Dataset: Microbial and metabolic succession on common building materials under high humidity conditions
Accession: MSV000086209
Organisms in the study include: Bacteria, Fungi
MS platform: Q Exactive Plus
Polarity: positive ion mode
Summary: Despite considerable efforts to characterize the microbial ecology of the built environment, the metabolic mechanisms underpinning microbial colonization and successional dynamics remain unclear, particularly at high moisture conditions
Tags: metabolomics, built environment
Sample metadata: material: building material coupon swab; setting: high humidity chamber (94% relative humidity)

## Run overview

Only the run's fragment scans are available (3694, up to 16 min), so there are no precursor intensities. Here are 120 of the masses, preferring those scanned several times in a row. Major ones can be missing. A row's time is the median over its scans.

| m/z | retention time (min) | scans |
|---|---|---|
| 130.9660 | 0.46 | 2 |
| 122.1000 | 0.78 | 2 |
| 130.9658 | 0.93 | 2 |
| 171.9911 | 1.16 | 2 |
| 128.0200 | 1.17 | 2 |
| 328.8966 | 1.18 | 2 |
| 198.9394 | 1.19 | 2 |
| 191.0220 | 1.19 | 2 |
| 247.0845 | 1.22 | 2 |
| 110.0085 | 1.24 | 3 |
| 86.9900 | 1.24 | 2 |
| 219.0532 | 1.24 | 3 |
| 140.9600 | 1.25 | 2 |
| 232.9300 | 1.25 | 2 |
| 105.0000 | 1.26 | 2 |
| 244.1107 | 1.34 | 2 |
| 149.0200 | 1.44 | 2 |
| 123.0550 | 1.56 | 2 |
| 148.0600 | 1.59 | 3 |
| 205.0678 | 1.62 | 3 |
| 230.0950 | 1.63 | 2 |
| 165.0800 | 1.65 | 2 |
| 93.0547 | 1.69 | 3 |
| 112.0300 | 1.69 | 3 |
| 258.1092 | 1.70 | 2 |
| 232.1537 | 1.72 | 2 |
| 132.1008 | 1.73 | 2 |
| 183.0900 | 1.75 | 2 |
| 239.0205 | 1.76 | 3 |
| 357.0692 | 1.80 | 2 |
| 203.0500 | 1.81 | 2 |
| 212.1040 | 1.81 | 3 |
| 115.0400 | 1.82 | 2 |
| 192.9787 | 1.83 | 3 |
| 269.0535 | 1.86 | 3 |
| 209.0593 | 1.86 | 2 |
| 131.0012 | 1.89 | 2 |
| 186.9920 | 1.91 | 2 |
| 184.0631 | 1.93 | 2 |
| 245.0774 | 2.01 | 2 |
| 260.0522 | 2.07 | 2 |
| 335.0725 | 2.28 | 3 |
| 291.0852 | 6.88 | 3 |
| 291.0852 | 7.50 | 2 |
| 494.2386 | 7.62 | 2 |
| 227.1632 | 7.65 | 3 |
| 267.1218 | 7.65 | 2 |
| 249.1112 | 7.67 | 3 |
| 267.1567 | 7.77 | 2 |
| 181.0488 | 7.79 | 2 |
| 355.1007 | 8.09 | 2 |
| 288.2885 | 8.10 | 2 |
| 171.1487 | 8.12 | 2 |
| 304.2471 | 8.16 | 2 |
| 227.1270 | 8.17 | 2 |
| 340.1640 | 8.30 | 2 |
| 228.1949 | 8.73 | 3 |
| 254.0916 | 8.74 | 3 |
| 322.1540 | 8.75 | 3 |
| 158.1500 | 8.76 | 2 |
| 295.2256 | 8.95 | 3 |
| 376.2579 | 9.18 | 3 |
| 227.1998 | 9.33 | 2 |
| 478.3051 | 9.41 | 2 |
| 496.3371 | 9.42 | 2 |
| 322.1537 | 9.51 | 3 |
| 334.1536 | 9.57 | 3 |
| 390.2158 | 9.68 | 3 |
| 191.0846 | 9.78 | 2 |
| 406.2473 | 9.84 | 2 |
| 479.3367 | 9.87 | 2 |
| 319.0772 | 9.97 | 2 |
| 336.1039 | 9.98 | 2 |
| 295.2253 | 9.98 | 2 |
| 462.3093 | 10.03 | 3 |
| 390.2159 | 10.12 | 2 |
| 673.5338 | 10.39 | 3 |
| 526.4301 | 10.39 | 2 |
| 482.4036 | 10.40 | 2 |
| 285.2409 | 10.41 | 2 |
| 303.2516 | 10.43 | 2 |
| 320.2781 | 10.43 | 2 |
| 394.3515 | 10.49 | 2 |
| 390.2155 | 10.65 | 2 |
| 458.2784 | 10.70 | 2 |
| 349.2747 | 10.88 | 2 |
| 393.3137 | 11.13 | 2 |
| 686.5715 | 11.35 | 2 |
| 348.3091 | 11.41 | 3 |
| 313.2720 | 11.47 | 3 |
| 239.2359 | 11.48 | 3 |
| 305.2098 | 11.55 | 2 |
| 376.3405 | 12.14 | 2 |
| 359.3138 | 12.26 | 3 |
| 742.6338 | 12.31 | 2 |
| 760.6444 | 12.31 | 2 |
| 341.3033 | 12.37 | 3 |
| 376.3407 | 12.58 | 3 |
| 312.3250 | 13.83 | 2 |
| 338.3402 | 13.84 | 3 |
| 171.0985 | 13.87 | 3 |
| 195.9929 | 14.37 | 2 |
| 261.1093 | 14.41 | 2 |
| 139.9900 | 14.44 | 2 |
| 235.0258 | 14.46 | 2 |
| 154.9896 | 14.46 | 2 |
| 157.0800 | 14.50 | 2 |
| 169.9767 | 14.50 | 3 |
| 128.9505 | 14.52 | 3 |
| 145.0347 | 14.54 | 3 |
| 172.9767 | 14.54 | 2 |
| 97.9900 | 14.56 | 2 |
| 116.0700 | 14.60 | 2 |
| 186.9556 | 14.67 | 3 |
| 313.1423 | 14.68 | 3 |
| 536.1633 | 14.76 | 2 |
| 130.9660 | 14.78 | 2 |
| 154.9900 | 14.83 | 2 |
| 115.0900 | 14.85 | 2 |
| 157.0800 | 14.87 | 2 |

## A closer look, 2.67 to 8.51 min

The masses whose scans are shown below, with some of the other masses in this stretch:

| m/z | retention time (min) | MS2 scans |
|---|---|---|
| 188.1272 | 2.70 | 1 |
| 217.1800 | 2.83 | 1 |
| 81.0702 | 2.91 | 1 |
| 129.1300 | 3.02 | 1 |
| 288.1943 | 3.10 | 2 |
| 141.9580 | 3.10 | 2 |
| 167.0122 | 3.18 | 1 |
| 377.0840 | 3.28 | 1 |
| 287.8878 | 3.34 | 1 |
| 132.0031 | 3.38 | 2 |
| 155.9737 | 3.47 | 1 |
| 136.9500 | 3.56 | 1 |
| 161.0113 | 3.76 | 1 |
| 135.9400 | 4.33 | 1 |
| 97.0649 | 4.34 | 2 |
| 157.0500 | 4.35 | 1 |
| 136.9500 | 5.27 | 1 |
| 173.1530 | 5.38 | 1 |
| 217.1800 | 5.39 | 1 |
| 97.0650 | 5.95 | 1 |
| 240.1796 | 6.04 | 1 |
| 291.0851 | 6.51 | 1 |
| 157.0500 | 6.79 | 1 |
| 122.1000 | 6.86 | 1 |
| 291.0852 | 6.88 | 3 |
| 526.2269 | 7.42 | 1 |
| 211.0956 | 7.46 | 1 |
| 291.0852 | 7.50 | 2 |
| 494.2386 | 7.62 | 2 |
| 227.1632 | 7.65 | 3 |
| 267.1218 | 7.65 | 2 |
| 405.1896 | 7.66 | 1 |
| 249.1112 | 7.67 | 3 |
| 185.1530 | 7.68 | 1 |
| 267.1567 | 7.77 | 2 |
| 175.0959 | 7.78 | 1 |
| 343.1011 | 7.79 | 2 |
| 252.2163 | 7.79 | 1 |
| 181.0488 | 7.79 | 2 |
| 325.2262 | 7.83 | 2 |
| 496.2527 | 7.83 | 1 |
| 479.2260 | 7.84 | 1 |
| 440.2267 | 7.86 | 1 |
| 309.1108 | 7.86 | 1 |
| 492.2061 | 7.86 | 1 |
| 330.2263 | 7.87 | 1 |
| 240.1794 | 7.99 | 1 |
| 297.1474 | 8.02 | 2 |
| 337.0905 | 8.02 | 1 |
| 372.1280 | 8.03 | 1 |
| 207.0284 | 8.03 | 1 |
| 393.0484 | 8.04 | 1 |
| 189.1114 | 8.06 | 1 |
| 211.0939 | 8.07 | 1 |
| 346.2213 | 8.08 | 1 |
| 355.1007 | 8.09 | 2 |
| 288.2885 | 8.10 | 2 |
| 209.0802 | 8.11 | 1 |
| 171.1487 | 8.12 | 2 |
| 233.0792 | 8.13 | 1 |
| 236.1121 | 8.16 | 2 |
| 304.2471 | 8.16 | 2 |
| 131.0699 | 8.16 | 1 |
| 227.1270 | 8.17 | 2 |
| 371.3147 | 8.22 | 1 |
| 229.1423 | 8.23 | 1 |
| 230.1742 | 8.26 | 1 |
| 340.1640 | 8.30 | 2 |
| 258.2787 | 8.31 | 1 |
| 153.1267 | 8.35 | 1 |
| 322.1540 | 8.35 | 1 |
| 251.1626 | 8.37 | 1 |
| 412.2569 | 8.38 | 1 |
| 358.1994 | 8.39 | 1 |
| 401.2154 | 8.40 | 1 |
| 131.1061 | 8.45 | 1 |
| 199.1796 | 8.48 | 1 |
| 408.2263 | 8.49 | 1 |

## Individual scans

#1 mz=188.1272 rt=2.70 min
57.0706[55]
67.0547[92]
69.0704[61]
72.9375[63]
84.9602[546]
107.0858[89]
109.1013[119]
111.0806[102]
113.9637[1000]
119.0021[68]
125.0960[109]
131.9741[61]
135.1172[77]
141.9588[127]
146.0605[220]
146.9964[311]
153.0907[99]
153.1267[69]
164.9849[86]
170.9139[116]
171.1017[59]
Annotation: Likely formula C9H14O3 ([M+NH4]+, ion C9H18NO3+). Much of the strong signal is not assigned to this ion.

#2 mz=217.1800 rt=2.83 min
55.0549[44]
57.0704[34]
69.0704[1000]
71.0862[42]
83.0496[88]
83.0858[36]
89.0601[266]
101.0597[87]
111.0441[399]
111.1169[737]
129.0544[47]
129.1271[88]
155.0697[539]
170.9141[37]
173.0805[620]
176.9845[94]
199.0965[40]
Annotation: Likely formula C12H24O3 ([M+H]+, ion C12H25O3+).
Structure candidates for C12H24O3 [M+H]+, most likely first: CC(C)C(=O)OCC(C)(C)C(O)C(C)C, p=28%; (1-hydroxy-2,2,4-trimethylpentan-3-yl) 2-methylpropanoate, CC(C)C(=O)OC(C(C)C)C(C)(C)CO, p=5%; 3-hydroxy-2,4,4-trimethylpentyl 2-methylpropanoate, CC(C)C(=O)OCC(C)C(O)C(C)(C)C, p=3%; something else, p=64%
Peak assignments: 129.1271: C8H17O+ (C4H8O2 lost); 111.1169: C8H15+ (C4H10O3 lost); 101.0597: C5H9O2+ (C7H16O lost); 83.0496: C5H7O+; 71.0862: C5H11+ (C7H14O3 lost); 69.0704: C5H9+ (C7H16O3 lost); 55.0549: C4H7+ (C8H18O3 lost)

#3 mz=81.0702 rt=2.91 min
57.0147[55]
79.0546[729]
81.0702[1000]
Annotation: Composition C6H9+; not identified further. This scan alone may not settle the call.

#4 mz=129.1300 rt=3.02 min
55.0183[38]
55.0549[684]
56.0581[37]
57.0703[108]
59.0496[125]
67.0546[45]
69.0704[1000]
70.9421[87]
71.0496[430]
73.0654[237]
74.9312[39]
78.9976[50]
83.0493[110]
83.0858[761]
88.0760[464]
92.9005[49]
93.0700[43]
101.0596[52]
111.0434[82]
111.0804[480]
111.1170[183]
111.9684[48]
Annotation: Small ions: 73.0654 C4H9O+, 55.0549 C4H7+.

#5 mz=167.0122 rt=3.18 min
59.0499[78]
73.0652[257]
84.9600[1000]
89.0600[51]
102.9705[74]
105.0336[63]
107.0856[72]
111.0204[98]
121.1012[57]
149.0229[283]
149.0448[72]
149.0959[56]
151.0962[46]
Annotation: Small ions: 59.0499 C3H7O+.

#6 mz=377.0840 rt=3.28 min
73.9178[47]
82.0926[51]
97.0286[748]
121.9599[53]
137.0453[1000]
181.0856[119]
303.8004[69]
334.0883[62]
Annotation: Ion formula probably C12H18N4O8P+.
Structure candidates for C12H17N4O8P [M+H]+, most likely first: COC1C(COP(=O)(O)OC)OC(n2cnc3c(=O)[nH]cnc32)C1O, p=42%; CCOC1C(O)C(COP(=O)(O)O)OC1n1cnc2c(=O)[nH]cnc21, p=3%; COP(=O)(OC)OCC1OC(n2cnc3c(=O)[nH]cnc32)C(O)C1O, p=3%; something else, p=52%
Peak assignments: 97.0286: C5H5O2+

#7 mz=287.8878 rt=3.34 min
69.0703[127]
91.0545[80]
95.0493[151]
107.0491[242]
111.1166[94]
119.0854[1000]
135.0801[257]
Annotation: Small ions: 69.0703 C5H9+.

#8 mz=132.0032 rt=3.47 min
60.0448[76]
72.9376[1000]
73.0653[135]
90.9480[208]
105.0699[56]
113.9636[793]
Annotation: Unassigned.

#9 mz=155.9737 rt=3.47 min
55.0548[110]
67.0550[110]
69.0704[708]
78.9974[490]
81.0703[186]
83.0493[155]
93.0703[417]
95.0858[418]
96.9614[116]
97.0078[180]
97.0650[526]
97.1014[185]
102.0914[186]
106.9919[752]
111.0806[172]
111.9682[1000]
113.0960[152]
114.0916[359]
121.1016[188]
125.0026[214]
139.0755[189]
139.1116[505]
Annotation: No confident match or formula.

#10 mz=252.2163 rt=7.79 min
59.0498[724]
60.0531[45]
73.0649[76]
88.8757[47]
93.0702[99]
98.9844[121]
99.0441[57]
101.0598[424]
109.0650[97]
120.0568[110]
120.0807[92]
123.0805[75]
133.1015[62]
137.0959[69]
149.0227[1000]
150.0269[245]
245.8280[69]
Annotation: No annotation.

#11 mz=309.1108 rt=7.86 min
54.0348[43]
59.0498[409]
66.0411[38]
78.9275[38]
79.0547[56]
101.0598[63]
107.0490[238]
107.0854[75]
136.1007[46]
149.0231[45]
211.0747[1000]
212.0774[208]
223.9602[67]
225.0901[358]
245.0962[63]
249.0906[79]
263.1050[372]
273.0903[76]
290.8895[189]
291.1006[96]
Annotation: Likely formula C19H16O4 ([M+H]+, ion C19H17O4+).
Structure candidates for C19H16O4 [M+H]+, most likely first: O=C1C=Cc2ccc(O)c(c2)-c2cc(ccc2O)CCC(=O)C1 (in silico), p=13%; O=C1C=CC(=O)Cc2ccc(O)c(c2)-c2cc(ccc2O)CC1 (in silico), p=4%; something else, p=83%
Peak assignments: 291.1006: C19H15O3+ (H2O lost); 273.0903: C19H13O2+ (2 H2O lost); 263.1050: C18H15O2+ (CH2O2 lost); 249.0906: C17H13O2+ (C2H4O2 lost); 245.0962: C18H13O+ (CH2O2 + H2O lost); 225.0901: C15H13O2+ (C4H4O2 lost); 211.0747: C14H11O2+ (C5H6O2 lost); 149.0231: C8H5O3+ (C11H12O lost); 107.0854: C8H11+; 107.0490: C7H7O+; 101.0598: C5H9O2+; 79.0547: C6H7+; 59.0498: C3H7O+

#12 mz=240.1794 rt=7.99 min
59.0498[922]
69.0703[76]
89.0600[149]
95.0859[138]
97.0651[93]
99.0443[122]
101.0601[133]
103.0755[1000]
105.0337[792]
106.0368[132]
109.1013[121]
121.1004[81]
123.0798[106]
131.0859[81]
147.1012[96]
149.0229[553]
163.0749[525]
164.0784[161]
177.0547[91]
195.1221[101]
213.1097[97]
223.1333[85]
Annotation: [M+NH4]+ of C10H22O5, probably Tetraglyme, COCCOCCOCCOCCOC. Likely class: Organooxygen compounds.
Structure candidates for C10H22O5 [M+NH4]+, most likely first: Tetraglyme, COCCOCCOCCOCCOC, p=77%; something else, p=23%
Peak assignments: 195.1221: C8H19O5+ (C2H7N lost); 147.1012: C7H15O3+; 123.0798: C8H11O+; 121.1004: C9H13+; 109.1013: C8H13+; 103.0755: C5H11O2+; 101.0601: C5H9O2+; 99.0443: C5H7O2+; 97.0651: C6H9O+; 95.0859: C7H11+; 89.0600: C4H9O2+; 69.0703: C5H9+; 59.0498: C3H7O+

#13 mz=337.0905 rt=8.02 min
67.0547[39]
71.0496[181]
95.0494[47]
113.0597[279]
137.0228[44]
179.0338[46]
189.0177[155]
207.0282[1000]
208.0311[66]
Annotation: Ion formula probably C16H17O8+.
Peak assignments: 207.0282: C10H7O5+ (C6H10O3 lost); 179.0338: C9H7O4+ (C7H10O4 lost); 137.0228: C7H5O3+; 113.0597: C6H9O2+; 95.0494: C6H7O+; 71.0496: C4H7O+

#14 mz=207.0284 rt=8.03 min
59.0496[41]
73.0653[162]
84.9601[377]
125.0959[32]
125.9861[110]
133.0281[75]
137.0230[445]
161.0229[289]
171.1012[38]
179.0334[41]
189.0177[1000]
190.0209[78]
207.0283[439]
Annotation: Likely formula C10H6O5 ([M+H]+, ion C10H7O5+).
Structure candidates for C10H6O5 [M+H]+, most likely first: 6-hydroxy-4-oxochromene-3-carboxylic acid, O=C(O)c1coc2ccc(O)cc2c1=O, p=41%; 7-hydroxy-1,6-benzodioxocine-2,5-dione, O=C1C=CC(=O)Oc2c(O)cccc2O1, p=6%; something else, p=53%
Peak assignments: 207.0283: precursor; 179.0334: C9H7O4+ (CO lost); 161.0229: C9H5O3+ (CH2O2 lost); 137.0230: C7H5O3+ (C3H2O2 lost); 133.0281: C8H5O2+ (C2H2O3 lost)

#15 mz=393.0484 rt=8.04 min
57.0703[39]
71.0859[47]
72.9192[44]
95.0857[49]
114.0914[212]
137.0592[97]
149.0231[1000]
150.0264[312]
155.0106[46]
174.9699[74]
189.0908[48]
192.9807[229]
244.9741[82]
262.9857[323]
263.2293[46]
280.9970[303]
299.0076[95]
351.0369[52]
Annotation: Ranked ion formulas (unconfirmed): C15H13N4O7S+, score 0.24.

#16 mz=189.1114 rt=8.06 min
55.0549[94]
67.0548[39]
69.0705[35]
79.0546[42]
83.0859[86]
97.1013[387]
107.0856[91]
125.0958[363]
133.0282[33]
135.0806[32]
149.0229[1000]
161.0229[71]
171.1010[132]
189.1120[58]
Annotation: Tentatively Azelaic acid, O=C(O)CCCCCCCC(=O)O (C9H16O4, [M+H]+).

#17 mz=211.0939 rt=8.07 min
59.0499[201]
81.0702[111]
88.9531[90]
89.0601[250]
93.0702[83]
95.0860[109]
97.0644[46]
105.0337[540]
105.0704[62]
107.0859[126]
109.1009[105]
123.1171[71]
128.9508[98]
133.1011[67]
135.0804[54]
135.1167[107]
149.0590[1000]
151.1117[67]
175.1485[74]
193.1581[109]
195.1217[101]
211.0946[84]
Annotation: Appears at about the same time as scan 16, and the two masses fit one molecule, C9H16O4, as [M+H]+ there and [M+Na]+ here. Without that clue: Tentatively 2-(2-Hydroxyethoxy)ethyl benzoate, O=C(OCCOCCO)c1ccccc1 (C11H14O4, [M+H]+). Likely class: Benzene and substituted derivatives.
Structure candidates for C11H14O4 [M+H]+, most likely first: 2-(2-Hydroxyethoxy)ethyl benzoate, O=C(OCCOCCO)c1ccccc1, p=64%; something else, p=36%
Peak assignments: 211.0946: precursor; 149.0590: C9H9O2+ (C2H6O2 lost); 135.0804: C9H11O+ (C2H4O3 lost); 133.1011: C10H13+ (CH2O4 lost); 123.1171: C9H15+ (C2O4 lost); 109.1009: C8H13+ (C3H2O4 lost); 107.0859: C8H11+ (C3H4O4 lost); 105.0704: C8H9+ (C3H6O4 lost); 105.0337: C7H5O+ (C4H10O3 lost); 97.0644: C6H9O+ (C5H6O3 lost); 95.0860: C7H11+ (C4H4O4 lost); 93.0702: C7H9+ (C4H6O4 lost); 89.0601: C4H9O2+ (C7H6O2 lost); 81.0702: C6H9+ (C5H6O4 lost); 59.0499: C3H7O+ (C8H8O3 lost)

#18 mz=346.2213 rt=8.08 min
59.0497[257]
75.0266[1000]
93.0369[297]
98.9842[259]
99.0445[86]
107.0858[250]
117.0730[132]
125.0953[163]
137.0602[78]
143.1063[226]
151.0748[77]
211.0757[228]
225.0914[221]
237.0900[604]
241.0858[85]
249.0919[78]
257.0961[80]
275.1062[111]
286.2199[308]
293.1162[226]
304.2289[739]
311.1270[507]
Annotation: Ion formula probably C17H32NO6+. This scan alone may not settle the call. Much of the strong signal is not assigned to this ion.

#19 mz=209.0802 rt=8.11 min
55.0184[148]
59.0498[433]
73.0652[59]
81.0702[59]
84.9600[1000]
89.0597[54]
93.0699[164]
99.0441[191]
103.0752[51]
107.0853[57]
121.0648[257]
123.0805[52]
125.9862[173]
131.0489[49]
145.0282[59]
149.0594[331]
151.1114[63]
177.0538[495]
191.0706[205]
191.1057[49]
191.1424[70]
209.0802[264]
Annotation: Composition C11H13O4+; not identified further.
Structure candidates for C11H12O4 [M+H]+, most likely first: Sinapaldehyde, COc1cc(C=CC=O)cc(OC)c1O, p=19%; Methyl ferulate, COC(=O)C=Cc1ccc(O)c(OC)c1, p=6%; something else, p=75%
Peak assignments: 209.0802: precursor; 191.0706: C11H11O3+ (H2O lost); 177.0538: C10H9O3+ (CH4O lost); 149.0594: C9H9O2+ (C2H4O2 lost); 145.0282: C9H5O2+; 131.0489: C9H7O+ (C2H6O3 lost); 123.0805: C8H11O+ (C3H2O3 lost); 121.0648: C8H9O+ (C3H4O3 lost); 107.0853: C8H11+ (C3H2O4 lost); 99.0441: C5H7O2+ (C6H6O2 lost); 93.0699: C7H9+ (C4H4O4 lost); 89.0597: C4H9O2+ (C7H4O2 lost); 81.0702: C6H9+ (C5H4O4 lost); 73.0652: C4H9O+ (C7H4O3 lost); 59.0498: C3H7O+ (C8H6O3 lost); 55.0184: C3H3O+ (C8H10O3 lost)

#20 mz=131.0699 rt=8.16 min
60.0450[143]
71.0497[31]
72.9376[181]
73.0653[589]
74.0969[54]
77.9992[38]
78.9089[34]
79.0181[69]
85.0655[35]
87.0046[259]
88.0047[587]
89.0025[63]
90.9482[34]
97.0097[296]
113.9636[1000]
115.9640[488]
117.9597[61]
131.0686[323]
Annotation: Likely formula C6H10O3 ([M+H]+, ion C6H11O3+). Much of the strong signal is not assigned to this ion.

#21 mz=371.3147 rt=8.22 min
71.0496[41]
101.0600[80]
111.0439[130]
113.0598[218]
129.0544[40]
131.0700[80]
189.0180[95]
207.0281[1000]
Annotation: Composition C22H43O4+; not identified further. This scan alone may not settle the call. Much of the strong signal is not assigned to this ion.

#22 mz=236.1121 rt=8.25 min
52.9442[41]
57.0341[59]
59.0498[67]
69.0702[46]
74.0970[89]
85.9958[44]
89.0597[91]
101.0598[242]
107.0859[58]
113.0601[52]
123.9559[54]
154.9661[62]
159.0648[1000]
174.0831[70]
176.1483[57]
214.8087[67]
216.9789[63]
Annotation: [M+NH4]+ of C9H14O6, probably triacetin, CC(=O)OCC(COC(C)=O)OC(C)=O. Likely class: Carboxylic acids and derivatives.
Structure candidates for C9H14O6 [M+NH4]+, most likely first: triacetin, CC(=O)OCC(COC(C)=O)OC(C)=O, p=71%; 1,1-diacetyloxypropan-2-yl acetate, CC(=O)OC(C)C(OC(C)=O)OC(C)=O, p=6%; something else, p=23%
Peak assignments: 159.0648: C7H11O4+ (C2H7NO2 lost); 113.0601: C6H9O2+ (C3H9NO4 lost); 107.0859: C8H11+; 101.0598: C5H9O2+ (C4H9NO4 lost); 89.0597: C4H9O2+ (C5H9NO4 lost); 69.0702: C5H9+ (C4H9NO6 lost); 59.0498: C3H7O+ (C6H11NO5 lost); 57.0341: C3H5O+ (C6H13NO5 lost)

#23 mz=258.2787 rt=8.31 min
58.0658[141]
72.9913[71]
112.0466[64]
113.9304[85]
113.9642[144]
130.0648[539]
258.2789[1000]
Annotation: Ion formula probably C16H36NO+.

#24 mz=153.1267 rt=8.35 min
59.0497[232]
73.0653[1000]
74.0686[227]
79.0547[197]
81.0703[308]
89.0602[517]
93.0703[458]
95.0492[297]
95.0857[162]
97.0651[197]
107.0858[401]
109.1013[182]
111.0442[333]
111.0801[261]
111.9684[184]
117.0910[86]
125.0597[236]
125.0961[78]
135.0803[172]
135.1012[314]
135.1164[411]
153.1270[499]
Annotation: Likely formula C10H16O ([M+H]+, ion C10H17O+).
Structure candidates for C10H16O [M+H]+, most likely first: 1(7),8-p-Menthadien-2-ol, C=C1CCC(C(=C)C)CC1O, p=6%; Myrtenol, CC1(C)C2CC=C(CO)C1C2, p=6%; Verbenol, CC1=CC(O)C2CC1C2(C)C, p=6%; Pinocarveol, C=C1C(O)CC2CC1C2(C)C, p=6%; something else, p=76%
Peak assignments: 153.1270: precursor; 135.1164: C10H15+ (H2O lost); 125.0961: C8H13O+ (C2H4 lost); 111.0801: C7H11O+ (C3H6 lost); 109.1013: C8H13+ (C2H4O lost); 107.0858: C8H11+ (C2H6O lost); 97.0651: C6H9O+ (C4H8 lost); 95.0857: C7H11+ (C3H6O lost); 95.0492: C6H7O+ (C4H10 lost); 93.0703: C7H9+ (C3H8O lost); 81.0703: C6H9+ (C4H8O lost); 79.0547: C6H7+ (C4H10O lost); 73.0653: C4H9O+ (C6H8 lost); 59.0497: C3H7O+ (C7H10 lost)

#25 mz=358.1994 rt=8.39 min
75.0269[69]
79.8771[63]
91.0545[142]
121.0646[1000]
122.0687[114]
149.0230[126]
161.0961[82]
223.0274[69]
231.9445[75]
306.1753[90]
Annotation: Ion formula probably C21H28NO4+.
Peak assignments: 161.0961: C11H13O+ (C10H15NO3 lost); 149.0230: C8H5O3+; 121.0646: C8H9O+; 91.0545: C7H7+

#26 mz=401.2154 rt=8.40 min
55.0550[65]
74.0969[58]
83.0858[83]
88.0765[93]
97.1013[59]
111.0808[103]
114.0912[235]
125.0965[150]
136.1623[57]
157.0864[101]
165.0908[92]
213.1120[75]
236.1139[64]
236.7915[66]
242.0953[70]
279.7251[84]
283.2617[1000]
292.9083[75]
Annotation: Composition C20H33O8+; not identified further. This scan alone may not settle the call. Much of the strong signal is not assigned to this ion.

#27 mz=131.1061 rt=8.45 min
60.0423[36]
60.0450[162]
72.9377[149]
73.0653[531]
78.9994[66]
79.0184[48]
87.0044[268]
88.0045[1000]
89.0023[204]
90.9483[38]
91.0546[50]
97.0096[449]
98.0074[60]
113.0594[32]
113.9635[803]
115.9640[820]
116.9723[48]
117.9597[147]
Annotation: Likely formula C7H14O2 ([M+H]+, ion C7H15O2+). Much of the strong signal is not assigned to this ion.

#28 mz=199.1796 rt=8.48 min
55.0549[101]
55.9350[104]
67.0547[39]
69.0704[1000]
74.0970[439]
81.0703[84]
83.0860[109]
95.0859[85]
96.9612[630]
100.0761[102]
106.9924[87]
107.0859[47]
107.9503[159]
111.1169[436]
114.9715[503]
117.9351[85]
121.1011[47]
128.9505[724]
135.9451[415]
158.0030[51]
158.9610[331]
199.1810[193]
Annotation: Ion formula probably C11H23N2O+. Another ion of the same compound would help confirm this. Much of the strong signal is not assigned to this ion.

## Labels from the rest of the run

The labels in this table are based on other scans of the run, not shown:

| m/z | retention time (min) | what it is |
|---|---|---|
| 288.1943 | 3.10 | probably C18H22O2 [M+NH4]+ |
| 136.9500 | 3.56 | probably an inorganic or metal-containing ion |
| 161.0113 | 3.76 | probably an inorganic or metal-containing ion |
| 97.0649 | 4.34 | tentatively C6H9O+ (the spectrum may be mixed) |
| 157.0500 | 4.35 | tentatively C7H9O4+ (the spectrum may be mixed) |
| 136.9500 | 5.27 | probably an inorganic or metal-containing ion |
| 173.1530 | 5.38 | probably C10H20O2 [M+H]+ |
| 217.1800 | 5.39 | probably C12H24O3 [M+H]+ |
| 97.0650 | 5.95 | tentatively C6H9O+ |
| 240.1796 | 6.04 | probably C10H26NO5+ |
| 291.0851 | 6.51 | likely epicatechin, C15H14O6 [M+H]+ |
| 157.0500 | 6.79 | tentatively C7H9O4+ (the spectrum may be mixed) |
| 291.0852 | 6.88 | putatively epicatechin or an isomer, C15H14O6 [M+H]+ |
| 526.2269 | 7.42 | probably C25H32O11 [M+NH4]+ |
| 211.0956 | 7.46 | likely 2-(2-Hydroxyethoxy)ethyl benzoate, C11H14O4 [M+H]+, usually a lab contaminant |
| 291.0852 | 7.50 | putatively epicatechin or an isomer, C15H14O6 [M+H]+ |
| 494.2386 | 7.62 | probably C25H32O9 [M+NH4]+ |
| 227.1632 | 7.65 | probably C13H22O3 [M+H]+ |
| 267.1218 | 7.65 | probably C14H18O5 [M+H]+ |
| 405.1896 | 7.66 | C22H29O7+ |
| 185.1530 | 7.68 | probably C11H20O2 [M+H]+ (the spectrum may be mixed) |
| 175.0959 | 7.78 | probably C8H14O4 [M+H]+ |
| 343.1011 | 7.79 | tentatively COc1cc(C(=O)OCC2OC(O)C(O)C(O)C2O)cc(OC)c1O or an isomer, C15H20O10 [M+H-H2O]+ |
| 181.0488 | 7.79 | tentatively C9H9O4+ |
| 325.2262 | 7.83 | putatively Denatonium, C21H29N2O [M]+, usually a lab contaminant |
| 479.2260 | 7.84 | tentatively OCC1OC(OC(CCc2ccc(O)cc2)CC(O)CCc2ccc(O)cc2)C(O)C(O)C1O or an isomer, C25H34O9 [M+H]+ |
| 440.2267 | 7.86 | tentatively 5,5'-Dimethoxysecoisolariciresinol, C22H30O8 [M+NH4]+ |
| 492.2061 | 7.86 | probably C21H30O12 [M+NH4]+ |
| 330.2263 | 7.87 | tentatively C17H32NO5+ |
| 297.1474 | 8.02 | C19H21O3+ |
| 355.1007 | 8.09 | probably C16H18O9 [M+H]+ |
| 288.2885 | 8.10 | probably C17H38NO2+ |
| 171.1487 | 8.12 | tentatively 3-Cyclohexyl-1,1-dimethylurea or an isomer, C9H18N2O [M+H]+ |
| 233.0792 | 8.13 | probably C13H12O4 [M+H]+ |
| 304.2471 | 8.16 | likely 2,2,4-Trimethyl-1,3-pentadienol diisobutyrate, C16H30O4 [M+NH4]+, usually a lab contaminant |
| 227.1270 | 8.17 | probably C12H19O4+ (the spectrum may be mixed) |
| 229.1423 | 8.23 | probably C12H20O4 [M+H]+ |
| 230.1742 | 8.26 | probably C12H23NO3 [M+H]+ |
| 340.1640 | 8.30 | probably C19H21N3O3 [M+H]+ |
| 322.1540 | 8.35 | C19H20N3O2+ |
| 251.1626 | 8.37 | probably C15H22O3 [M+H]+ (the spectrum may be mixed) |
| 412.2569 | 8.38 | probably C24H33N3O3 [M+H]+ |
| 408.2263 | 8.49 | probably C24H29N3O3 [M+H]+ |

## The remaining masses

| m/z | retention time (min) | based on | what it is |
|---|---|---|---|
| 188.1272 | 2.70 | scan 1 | probably C9H14O3 [M+NH4]+ (the spectrum may be mixed) |
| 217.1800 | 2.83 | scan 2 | probably C12H24O3 [M+H]+ |
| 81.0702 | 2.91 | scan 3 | probably C6H9+ |
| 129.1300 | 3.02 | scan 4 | unassigned |
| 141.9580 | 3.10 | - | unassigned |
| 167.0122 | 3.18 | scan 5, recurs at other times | unassigned (perhaps background, or a peak's tail) |
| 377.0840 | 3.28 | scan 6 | tentatively C12H18N4O8P+ |
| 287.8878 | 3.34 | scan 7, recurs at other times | unassigned (perhaps background, or a peak's tail) |
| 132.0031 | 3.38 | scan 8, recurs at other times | unassigned (perhaps background, or a peak's tail) |
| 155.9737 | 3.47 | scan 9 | unassigned |
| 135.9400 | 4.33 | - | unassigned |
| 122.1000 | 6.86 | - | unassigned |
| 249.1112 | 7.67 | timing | probably [M+H-H2O]+ of the molecule that gives 267.1218 (C14H18O5) |
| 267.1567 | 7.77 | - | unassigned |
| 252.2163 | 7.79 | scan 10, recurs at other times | unassigned (perhaps background, or a peak's tail) |
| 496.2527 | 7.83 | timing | probably [M+NH4]+ of the molecule that gives 479.2260 (C25H34O9) |
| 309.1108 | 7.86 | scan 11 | probably C19H16O4 [M+H]+ |
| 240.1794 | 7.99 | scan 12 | likely Tetraglyme, C10H22O5 [M+NH4]+, usually a lab contaminant |
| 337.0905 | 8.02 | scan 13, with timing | probably [M+H-H2O]+ of the molecule that gives 355.1007 (C16H18O9) |
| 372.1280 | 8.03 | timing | probably [M+NH4]+ of the molecule that gives 355.1007 (C16H18O9) |
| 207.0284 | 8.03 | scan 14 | probably C10H6O5 [M+H]+ |
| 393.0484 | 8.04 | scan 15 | unassigned |
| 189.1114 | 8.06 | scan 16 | tentatively Azelaic acid, C9H16O4 [M+H]+ |
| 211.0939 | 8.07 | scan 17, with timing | tentatively 2-(2-Hydroxyethoxy)ethyl benzoate, C11H14O4 [M+H]+, usually a lab contaminant, though it may just be [M+Na]+ of the molecule that gives 189.1114 (tentatively Azelaic acid) |
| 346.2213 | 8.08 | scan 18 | tentatively C17H32NO6+ (the spectrum may be mixed) |
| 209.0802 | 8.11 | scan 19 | C11H13O4+ |
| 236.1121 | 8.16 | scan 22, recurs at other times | likely triacetin, C9H14O6 [M+NH4]+ (perhaps background, or a peak's tail) |
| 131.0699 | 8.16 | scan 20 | probably C6H10O3 [M+H]+ (the spectrum may be mixed) |
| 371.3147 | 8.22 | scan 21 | probably C22H43O4+ (the spectrum may be mixed) |
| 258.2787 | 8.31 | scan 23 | tentatively C16H36NO+ |
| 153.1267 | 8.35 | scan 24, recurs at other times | probably C10H16O [M+H]+ (perhaps background, or a peak's tail) |
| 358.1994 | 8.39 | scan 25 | tentatively C21H28NO4+ |
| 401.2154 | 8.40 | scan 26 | probably C20H33O8+ (the spectrum may be mixed) |
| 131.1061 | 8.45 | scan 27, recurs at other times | probably C7H14O2 [M+H]+ (the spectrum may be mixed) (perhaps background, or a peak's tail) |
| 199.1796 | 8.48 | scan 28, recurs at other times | tentatively C11H23N2O+ (the spectrum may be mixed) (perhaps background, or a peak's tail) |

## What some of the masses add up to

- At 7.65 min, 2 masses probably come from one molecule, C14H18O5: 267.1218 [M+H]+ and 249.1112 [M+H-H2O]+.
- At 7.84 min, 2 masses probably come from one molecule, tentatively OCC1OC(OC(CCc2ccc(O)cc2)CC(O)CCc2ccc(O)cc2)C(O)C(O)C1O or an isomer (C25H34O9): 479.2260 [M+H]+ and 496.2527 [M+NH4]+.
- At 8.09 min, 3 masses probably come from one molecule, C16H18O9: 355.1007 [M+H]+, 372.1280 [M+NH4]+ and 337.0905 [M+H-H2O]+.